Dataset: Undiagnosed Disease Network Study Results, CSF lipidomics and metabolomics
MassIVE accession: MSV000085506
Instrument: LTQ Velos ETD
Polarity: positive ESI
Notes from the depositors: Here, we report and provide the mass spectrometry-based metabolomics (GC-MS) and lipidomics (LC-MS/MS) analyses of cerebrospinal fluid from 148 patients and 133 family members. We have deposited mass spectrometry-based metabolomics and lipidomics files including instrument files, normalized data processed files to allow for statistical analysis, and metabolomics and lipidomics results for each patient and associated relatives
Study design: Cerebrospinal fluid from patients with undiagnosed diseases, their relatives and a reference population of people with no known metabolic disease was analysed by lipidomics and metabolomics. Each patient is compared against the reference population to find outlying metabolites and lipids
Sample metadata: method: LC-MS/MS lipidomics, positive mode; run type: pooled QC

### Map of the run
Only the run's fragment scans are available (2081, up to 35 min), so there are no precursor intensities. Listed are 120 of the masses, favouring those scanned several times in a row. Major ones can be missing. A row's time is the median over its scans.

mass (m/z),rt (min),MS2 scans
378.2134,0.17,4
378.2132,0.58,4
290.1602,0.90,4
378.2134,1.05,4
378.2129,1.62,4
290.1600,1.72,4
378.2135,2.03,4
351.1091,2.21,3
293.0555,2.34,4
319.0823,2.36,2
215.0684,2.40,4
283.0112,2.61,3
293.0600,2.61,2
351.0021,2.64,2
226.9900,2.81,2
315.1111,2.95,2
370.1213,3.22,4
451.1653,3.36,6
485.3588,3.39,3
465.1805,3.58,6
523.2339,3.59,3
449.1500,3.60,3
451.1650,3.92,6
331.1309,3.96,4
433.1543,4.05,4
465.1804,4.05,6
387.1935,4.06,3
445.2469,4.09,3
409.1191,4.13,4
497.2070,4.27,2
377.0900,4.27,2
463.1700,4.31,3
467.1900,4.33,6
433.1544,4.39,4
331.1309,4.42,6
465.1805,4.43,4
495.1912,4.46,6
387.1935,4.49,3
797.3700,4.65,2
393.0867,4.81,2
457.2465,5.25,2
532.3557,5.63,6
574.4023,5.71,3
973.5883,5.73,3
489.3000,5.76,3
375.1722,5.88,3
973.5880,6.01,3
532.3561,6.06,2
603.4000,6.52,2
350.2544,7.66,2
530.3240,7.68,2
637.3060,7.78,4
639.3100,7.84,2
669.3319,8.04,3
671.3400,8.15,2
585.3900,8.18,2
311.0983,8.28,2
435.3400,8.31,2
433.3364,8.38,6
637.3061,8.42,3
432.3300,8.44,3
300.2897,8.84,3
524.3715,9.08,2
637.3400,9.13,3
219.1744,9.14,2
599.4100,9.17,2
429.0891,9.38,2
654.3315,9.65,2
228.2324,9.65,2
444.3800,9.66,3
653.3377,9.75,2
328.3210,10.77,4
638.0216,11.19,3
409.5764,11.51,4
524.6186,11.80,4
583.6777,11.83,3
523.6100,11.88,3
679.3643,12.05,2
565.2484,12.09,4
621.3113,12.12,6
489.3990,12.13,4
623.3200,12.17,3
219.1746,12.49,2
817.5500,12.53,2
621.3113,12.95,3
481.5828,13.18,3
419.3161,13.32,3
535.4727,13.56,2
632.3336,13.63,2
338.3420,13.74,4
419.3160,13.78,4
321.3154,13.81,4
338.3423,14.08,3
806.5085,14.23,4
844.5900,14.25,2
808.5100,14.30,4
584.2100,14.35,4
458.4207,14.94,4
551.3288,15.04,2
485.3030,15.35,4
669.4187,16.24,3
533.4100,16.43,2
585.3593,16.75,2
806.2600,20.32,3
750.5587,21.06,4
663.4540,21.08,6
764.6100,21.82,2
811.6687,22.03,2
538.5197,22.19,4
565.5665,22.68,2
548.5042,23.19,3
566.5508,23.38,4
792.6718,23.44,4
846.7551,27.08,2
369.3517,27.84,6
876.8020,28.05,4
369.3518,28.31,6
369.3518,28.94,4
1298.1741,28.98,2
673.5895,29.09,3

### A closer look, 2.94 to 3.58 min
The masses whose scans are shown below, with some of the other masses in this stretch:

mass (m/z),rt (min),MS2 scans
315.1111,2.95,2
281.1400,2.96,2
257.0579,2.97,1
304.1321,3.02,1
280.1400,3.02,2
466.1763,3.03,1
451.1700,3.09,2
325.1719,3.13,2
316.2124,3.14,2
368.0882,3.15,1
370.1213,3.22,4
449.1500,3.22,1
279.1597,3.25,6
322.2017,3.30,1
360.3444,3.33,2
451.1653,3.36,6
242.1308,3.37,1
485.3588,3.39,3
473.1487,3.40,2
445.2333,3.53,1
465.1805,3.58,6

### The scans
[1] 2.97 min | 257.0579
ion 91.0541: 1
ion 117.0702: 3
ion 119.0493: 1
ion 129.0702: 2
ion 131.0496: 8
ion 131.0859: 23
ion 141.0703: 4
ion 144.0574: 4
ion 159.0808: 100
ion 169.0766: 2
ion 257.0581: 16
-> Mass differences fit H3PO4 to 159.0808. Candidate ion formulas, none certain: C11H14O5P+ 0.55; C12H14ClO4+ 0.35; C13H14KO3+ 0.10. Top candidate: [M+H]+ of C11H13O5P. Under C11H14O5P+: assigned ions: 159.0808 C11H11O+, 131.0859 C10H11+, 131.0496 C9H7O+.

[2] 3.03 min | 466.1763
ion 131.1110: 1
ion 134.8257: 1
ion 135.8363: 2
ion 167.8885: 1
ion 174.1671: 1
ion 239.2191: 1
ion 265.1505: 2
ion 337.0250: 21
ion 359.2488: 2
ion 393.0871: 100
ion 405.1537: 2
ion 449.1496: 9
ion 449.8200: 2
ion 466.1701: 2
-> Candidate ion formulas, none certain: C28H24N3O4+ 0.80. Under C28H24N3O4+: assigned ions: 449.1496 C28H21N2O4+, 393.0871 C24H13N2O4+.

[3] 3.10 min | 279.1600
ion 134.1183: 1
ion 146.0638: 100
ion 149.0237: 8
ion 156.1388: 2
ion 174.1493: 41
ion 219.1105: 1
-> Tentative composition C16H23O4+. This scan alone may not settle the call. Much of the strong signal is not assigned to this ion.

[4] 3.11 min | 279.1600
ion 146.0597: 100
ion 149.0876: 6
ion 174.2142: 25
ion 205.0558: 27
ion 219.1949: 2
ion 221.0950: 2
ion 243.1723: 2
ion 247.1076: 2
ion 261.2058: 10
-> Ion formula C16H23O4+; adduct and structure open. This scan alone may not settle the call. Much of the strong signal is not assigned to this ion.

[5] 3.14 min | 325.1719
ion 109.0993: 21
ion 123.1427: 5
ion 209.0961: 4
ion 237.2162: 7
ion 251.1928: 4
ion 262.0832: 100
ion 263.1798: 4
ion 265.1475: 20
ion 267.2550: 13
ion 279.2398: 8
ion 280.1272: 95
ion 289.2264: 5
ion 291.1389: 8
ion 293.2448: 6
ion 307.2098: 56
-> Ion formula C20H22FN2O+; adduct and structure open. This scan alone may not settle the call.

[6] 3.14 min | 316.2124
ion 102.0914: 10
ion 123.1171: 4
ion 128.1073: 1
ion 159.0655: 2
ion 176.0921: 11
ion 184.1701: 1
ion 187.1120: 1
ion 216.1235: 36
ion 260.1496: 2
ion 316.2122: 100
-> [M+H]+ of C16H29NO5; best candidate, uncertain: COC(=O)CCC(=O)OCCN1C(C)(C)CC(O)CC1(C)C. (p = 0.64).
Candidates for C16H29NO5 [M+H]+, with the chance of each: COC(=O)CCC(=O)OCCN1C(C)(C)CC(O)CC1(C)C (0.64) | C=C(CC(=O)OC)OOCCN1C(C)(C)CC(O)CC1(C)C (0.06) | COC(=O)CCC(=O)OCCN1C(C)(C)CCC(O)C1(C)C (0.03) | not listed (0.27)
Peak assignments: m/z 102.0914 C5H12NO+ | m/z 123.1171 C9H15+ loss of C7H15NO5 | m/z 159.0655 C7H11O4+ loss of C9H19NO | m/z 176.0921 C7H14NO4+ loss of C9H16O | m/z 216.1235 C10H18NO4+ loss of C6H12O | m/z 260.1496 C12H22NO5+ loss of C4H8 | m/z 316.2122 C16H30NO5+ precursor

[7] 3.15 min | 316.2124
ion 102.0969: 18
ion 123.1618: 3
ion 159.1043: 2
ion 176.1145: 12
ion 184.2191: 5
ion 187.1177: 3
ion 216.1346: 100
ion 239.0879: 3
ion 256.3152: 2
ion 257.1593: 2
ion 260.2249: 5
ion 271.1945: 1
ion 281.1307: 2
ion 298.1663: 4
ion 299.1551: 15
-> Tentative composition C16H30NO5+. This scan alone may not settle the call.

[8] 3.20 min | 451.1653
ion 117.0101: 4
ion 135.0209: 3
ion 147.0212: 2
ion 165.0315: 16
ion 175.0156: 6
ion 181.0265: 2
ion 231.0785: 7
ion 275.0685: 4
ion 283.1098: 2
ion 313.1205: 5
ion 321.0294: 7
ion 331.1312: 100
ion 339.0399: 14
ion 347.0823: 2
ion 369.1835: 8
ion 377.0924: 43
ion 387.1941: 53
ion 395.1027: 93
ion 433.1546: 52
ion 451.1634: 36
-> Mass differences fit H2O to 433.1546, C4H8 to 395.1027. Candidate ion formulas, none certain: C19H33O8P2+ 0.53. Top candidate: [M+H]+ of C19H32O8P2. Under C19H33O8P2+: peaks explained: 433.1546 C19H31O7P2+, 395.1027 C15H25O8P2+, 377.0924 C15H23O7P2+, 369.1835 C19H30O5P+, 339.0399 C11H17O8P2+, 321.0294 C11H15O7P2+, 313.1205 C15H22O5P+, 231.0785 C10H16O4P+, 175.0156 C6H8O4P+, 165.0315 C5H10O4P+.

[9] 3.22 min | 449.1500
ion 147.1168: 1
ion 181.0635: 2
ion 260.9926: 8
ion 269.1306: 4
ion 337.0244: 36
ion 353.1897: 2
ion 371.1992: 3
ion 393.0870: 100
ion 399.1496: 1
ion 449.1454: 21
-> Mass differences fit C4H8 to 393.0870. Candidate ion formulas, none certain: C20H25N4O6S+ 0.17.

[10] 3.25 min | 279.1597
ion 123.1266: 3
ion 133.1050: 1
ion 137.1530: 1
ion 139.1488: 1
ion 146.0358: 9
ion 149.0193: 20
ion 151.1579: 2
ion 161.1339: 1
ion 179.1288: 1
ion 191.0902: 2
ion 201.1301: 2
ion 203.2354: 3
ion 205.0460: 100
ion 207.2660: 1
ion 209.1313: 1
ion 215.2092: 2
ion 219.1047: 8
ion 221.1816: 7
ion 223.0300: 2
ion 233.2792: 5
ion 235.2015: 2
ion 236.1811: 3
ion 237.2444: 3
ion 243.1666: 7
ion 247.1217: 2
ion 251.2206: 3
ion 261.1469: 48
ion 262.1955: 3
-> Ion formula C16H23O4+; adduct and structure open. This scan alone may not settle the call. Much of the strong signal is not assigned to this ion.

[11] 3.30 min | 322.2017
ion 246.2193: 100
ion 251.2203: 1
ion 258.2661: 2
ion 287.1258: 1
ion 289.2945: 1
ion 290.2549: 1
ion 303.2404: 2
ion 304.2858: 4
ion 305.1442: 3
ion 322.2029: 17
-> Tentative composition C18H28NO4+. This scan alone may not settle the call.

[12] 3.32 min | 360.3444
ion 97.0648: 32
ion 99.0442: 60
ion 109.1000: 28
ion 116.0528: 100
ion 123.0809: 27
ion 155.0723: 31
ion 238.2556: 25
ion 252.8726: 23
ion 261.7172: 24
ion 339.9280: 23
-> By mass alone: 123.0809 C8H11O+, 99.0442 C5H7O2+, 97.0648 C6H9O+.

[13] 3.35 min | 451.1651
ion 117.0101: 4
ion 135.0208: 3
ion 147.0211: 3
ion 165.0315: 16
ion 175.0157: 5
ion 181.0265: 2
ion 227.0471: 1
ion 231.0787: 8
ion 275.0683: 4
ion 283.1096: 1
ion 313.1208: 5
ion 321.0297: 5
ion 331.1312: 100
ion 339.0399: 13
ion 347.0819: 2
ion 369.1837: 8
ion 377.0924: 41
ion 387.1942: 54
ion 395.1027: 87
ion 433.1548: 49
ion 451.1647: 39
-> Mass differences fit H2O to 433.1548, C4H8 to 395.1027. Candidate ion formulas, none certain: C19H33O8P2+ 0.61; C24H29NaO5P+ 0.09. Top candidate: [M+H]+ of C19H32O8P2. Under C19H33O8P2+: peaks explained: 433.1548 C19H31O7P2+, 395.1027 C15H25O8P2+, 377.0924 C15H23O7P2+, 369.1837 C19H30O5P+, 339.0399 C11H17O8P2+, 321.0297 C11H15O7P2+, 313.1208 C15H22O5P+, 231.0787 C10H16O4P+, 175.0157 C6H8O4P+, 165.0315 C5H10O4P+.

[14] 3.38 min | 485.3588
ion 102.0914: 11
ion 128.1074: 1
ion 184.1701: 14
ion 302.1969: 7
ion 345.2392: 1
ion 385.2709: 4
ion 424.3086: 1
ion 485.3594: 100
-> C26H49N2O6+; most likely C26H48N2O6 as [M+H]+. No structure assigned. (p = 0.99).
Candidates for C26H48N2O6 [M+H]+, with the chance of each: CC1(C)CC(OC(=O)CCC(=O)OC2CC(C)(C)N(CCO)C(C)(C)C2)CC(C)(C)N1CCO (0.49) | CCON1C(C)(C)CC(OC(=O)CCC(=O)OC2CC(C)(C)N(OCC)C(C)(C)C2)CC1(C)C (0.05) | not listed (0.46)
Peak assignments: m/z 102.0914 C5H12NO+ | m/z 128.1074 C7H14NO+ | m/z 184.1701 C11H22NO+ | m/z 302.1969 C15H28NO5+ loss of C11H21NO | m/z 385.2709 C20H37N2O5+ loss of C6H12O | m/z 485.3594 C26H49N2O6+ precursor

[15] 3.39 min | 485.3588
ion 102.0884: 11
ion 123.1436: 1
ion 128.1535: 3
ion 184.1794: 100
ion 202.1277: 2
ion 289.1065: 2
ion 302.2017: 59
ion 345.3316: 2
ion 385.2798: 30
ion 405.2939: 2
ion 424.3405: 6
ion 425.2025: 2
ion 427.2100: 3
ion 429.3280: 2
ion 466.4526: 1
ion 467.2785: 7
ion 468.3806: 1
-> Ion formula C26H49N2O6+; adduct and structure open. This scan alone may not settle the call. Much of the strong signal is not assigned to this ion.

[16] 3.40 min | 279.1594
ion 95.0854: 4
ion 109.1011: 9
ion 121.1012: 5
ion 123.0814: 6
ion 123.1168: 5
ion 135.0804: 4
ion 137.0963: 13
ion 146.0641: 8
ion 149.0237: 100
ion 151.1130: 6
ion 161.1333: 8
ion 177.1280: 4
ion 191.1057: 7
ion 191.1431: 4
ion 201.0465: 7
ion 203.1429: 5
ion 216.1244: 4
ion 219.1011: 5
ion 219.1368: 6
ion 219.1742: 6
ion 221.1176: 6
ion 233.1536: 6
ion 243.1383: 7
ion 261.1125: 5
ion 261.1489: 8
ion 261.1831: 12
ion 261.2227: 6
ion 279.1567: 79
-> C16H23O4+; most likely C16H22O4 as [M+H]+. No structure assigned. (p = 0.77).
Candidates for C16H22O4 [M+H]+, with the chance of each: Dibutyl phthalate, CCCCOC(=O)c1ccccc1C(=O)OCCCC (0.10) | Diisobutyl phthalate, CC(C)COC(=O)c1ccccc1C(=O)OCC(C)C (0.03) | not listed (0.87)
Peak assignments: m/z 95.0854 C7H11+ loss of C9H12O4 | m/z 109.1011 C8H13+ loss of C8H10O4 | m/z 121.1012 C9H13+ loss of C7H10O4 | m/z 123.0814 C8H11O+ loss of C8H12O3 | m/z 123.1168 C9H15+ loss of C7H8O4 | m/z 135.0804 C9H11O+ loss of C7H12O3 | m/z 137.0963 C9H13O+ loss of C7H10O3 | m/z 149.0237 C8H5O3+ loss of C8H18O | m/z 161.1333 C12H17+ loss of C4H6O4 | m/z 191.1431 C13H19O+ loss of C3H4O3 | m/z 203.1429 C14H19O+ loss of C2H4O3 | m/z 219.1011 C13H15O3+ loss of C3H8O | m/z 221.1176 C13H17O3+ loss of C3H6O | m/z 233.1536 C15H21O2+ loss of CH2O2 | m/z 243.1383 C16H19O2+ loss of 2 H2O | m/z 261.1489 C16H21O3+ loss of H2O | m/z 279.1567 C16H23O4+ precursor

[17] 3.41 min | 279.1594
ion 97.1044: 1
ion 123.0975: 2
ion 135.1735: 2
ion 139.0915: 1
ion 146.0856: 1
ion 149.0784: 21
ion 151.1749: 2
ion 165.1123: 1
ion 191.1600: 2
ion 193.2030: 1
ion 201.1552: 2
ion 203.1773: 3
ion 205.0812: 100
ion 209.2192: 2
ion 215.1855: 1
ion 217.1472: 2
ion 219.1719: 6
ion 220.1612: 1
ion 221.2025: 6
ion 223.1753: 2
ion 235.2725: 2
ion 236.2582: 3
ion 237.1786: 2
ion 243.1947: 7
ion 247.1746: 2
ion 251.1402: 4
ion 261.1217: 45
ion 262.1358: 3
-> Ion formula C16H23O4+; adduct and structure open. This scan alone may not settle the call. Much of the strong signal is not assigned to this ion.

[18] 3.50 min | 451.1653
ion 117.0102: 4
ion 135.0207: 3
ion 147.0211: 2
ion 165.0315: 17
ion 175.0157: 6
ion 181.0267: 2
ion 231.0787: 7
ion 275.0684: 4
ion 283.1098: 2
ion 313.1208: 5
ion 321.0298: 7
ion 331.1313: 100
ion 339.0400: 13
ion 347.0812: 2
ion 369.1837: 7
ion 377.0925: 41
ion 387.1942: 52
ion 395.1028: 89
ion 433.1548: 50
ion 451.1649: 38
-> Mass differences fit H2O to 433.1548, C4H8 to 395.1028. Candidate ion formulas, none certain: C19H33O8P2+ 0.61; C24H29NaO5P+ 0.08. Top candidate: [M+H]+ of C19H32O8P2. Under C19H33O8P2+: fragment formulas: 433.1548 C19H31O7P2+, 395.1028 C15H25O8P2+, 377.0925 C15H23O7P2+, 369.1837 C19H30O5P+, 339.0400 C11H17O8P2+, 321.0298 C11H15O7P2+, 313.1208 C15H22O5P+, 231.0787 C10H16O4P+, 175.0157 C6H8O4P+, 165.0315 C5H10O4P+.

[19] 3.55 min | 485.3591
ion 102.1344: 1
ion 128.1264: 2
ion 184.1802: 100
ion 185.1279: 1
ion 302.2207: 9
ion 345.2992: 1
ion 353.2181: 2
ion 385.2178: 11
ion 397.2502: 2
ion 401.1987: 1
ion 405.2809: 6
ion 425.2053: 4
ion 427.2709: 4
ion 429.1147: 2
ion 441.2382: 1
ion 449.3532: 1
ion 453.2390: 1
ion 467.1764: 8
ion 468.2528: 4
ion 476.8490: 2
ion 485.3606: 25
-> Ion formula C26H49N2O6+; adduct and structure open. This scan alone may not settle the call. Much of the strong signal is not assigned to this ion.

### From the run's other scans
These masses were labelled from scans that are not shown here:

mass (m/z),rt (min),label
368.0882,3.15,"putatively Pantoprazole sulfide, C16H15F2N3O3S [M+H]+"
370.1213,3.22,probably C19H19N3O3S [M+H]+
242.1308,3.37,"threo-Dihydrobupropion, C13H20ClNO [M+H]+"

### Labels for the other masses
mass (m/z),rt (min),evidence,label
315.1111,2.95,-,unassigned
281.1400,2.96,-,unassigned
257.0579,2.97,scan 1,unassigned
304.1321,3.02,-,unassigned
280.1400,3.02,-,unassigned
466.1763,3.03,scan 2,unassigned
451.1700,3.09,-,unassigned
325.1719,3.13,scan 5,probably C20H22FN2O+
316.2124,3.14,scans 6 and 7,"tentatively COC(=O)CCC(=O)OCCN1C(C)(C)CC(O)CC1(C)C, C16H29NO5 [M+H]+, usually a lab contaminant"
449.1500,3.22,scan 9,unassigned
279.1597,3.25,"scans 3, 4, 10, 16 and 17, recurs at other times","probably C16H22O4 [M+H]+ (perhaps background, or a peak's tail)"
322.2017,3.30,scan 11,tentatively C18H28NO4+
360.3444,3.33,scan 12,unassigned
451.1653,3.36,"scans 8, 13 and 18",unassigned
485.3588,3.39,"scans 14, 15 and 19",probably C26H48N2O6 [M+H]+
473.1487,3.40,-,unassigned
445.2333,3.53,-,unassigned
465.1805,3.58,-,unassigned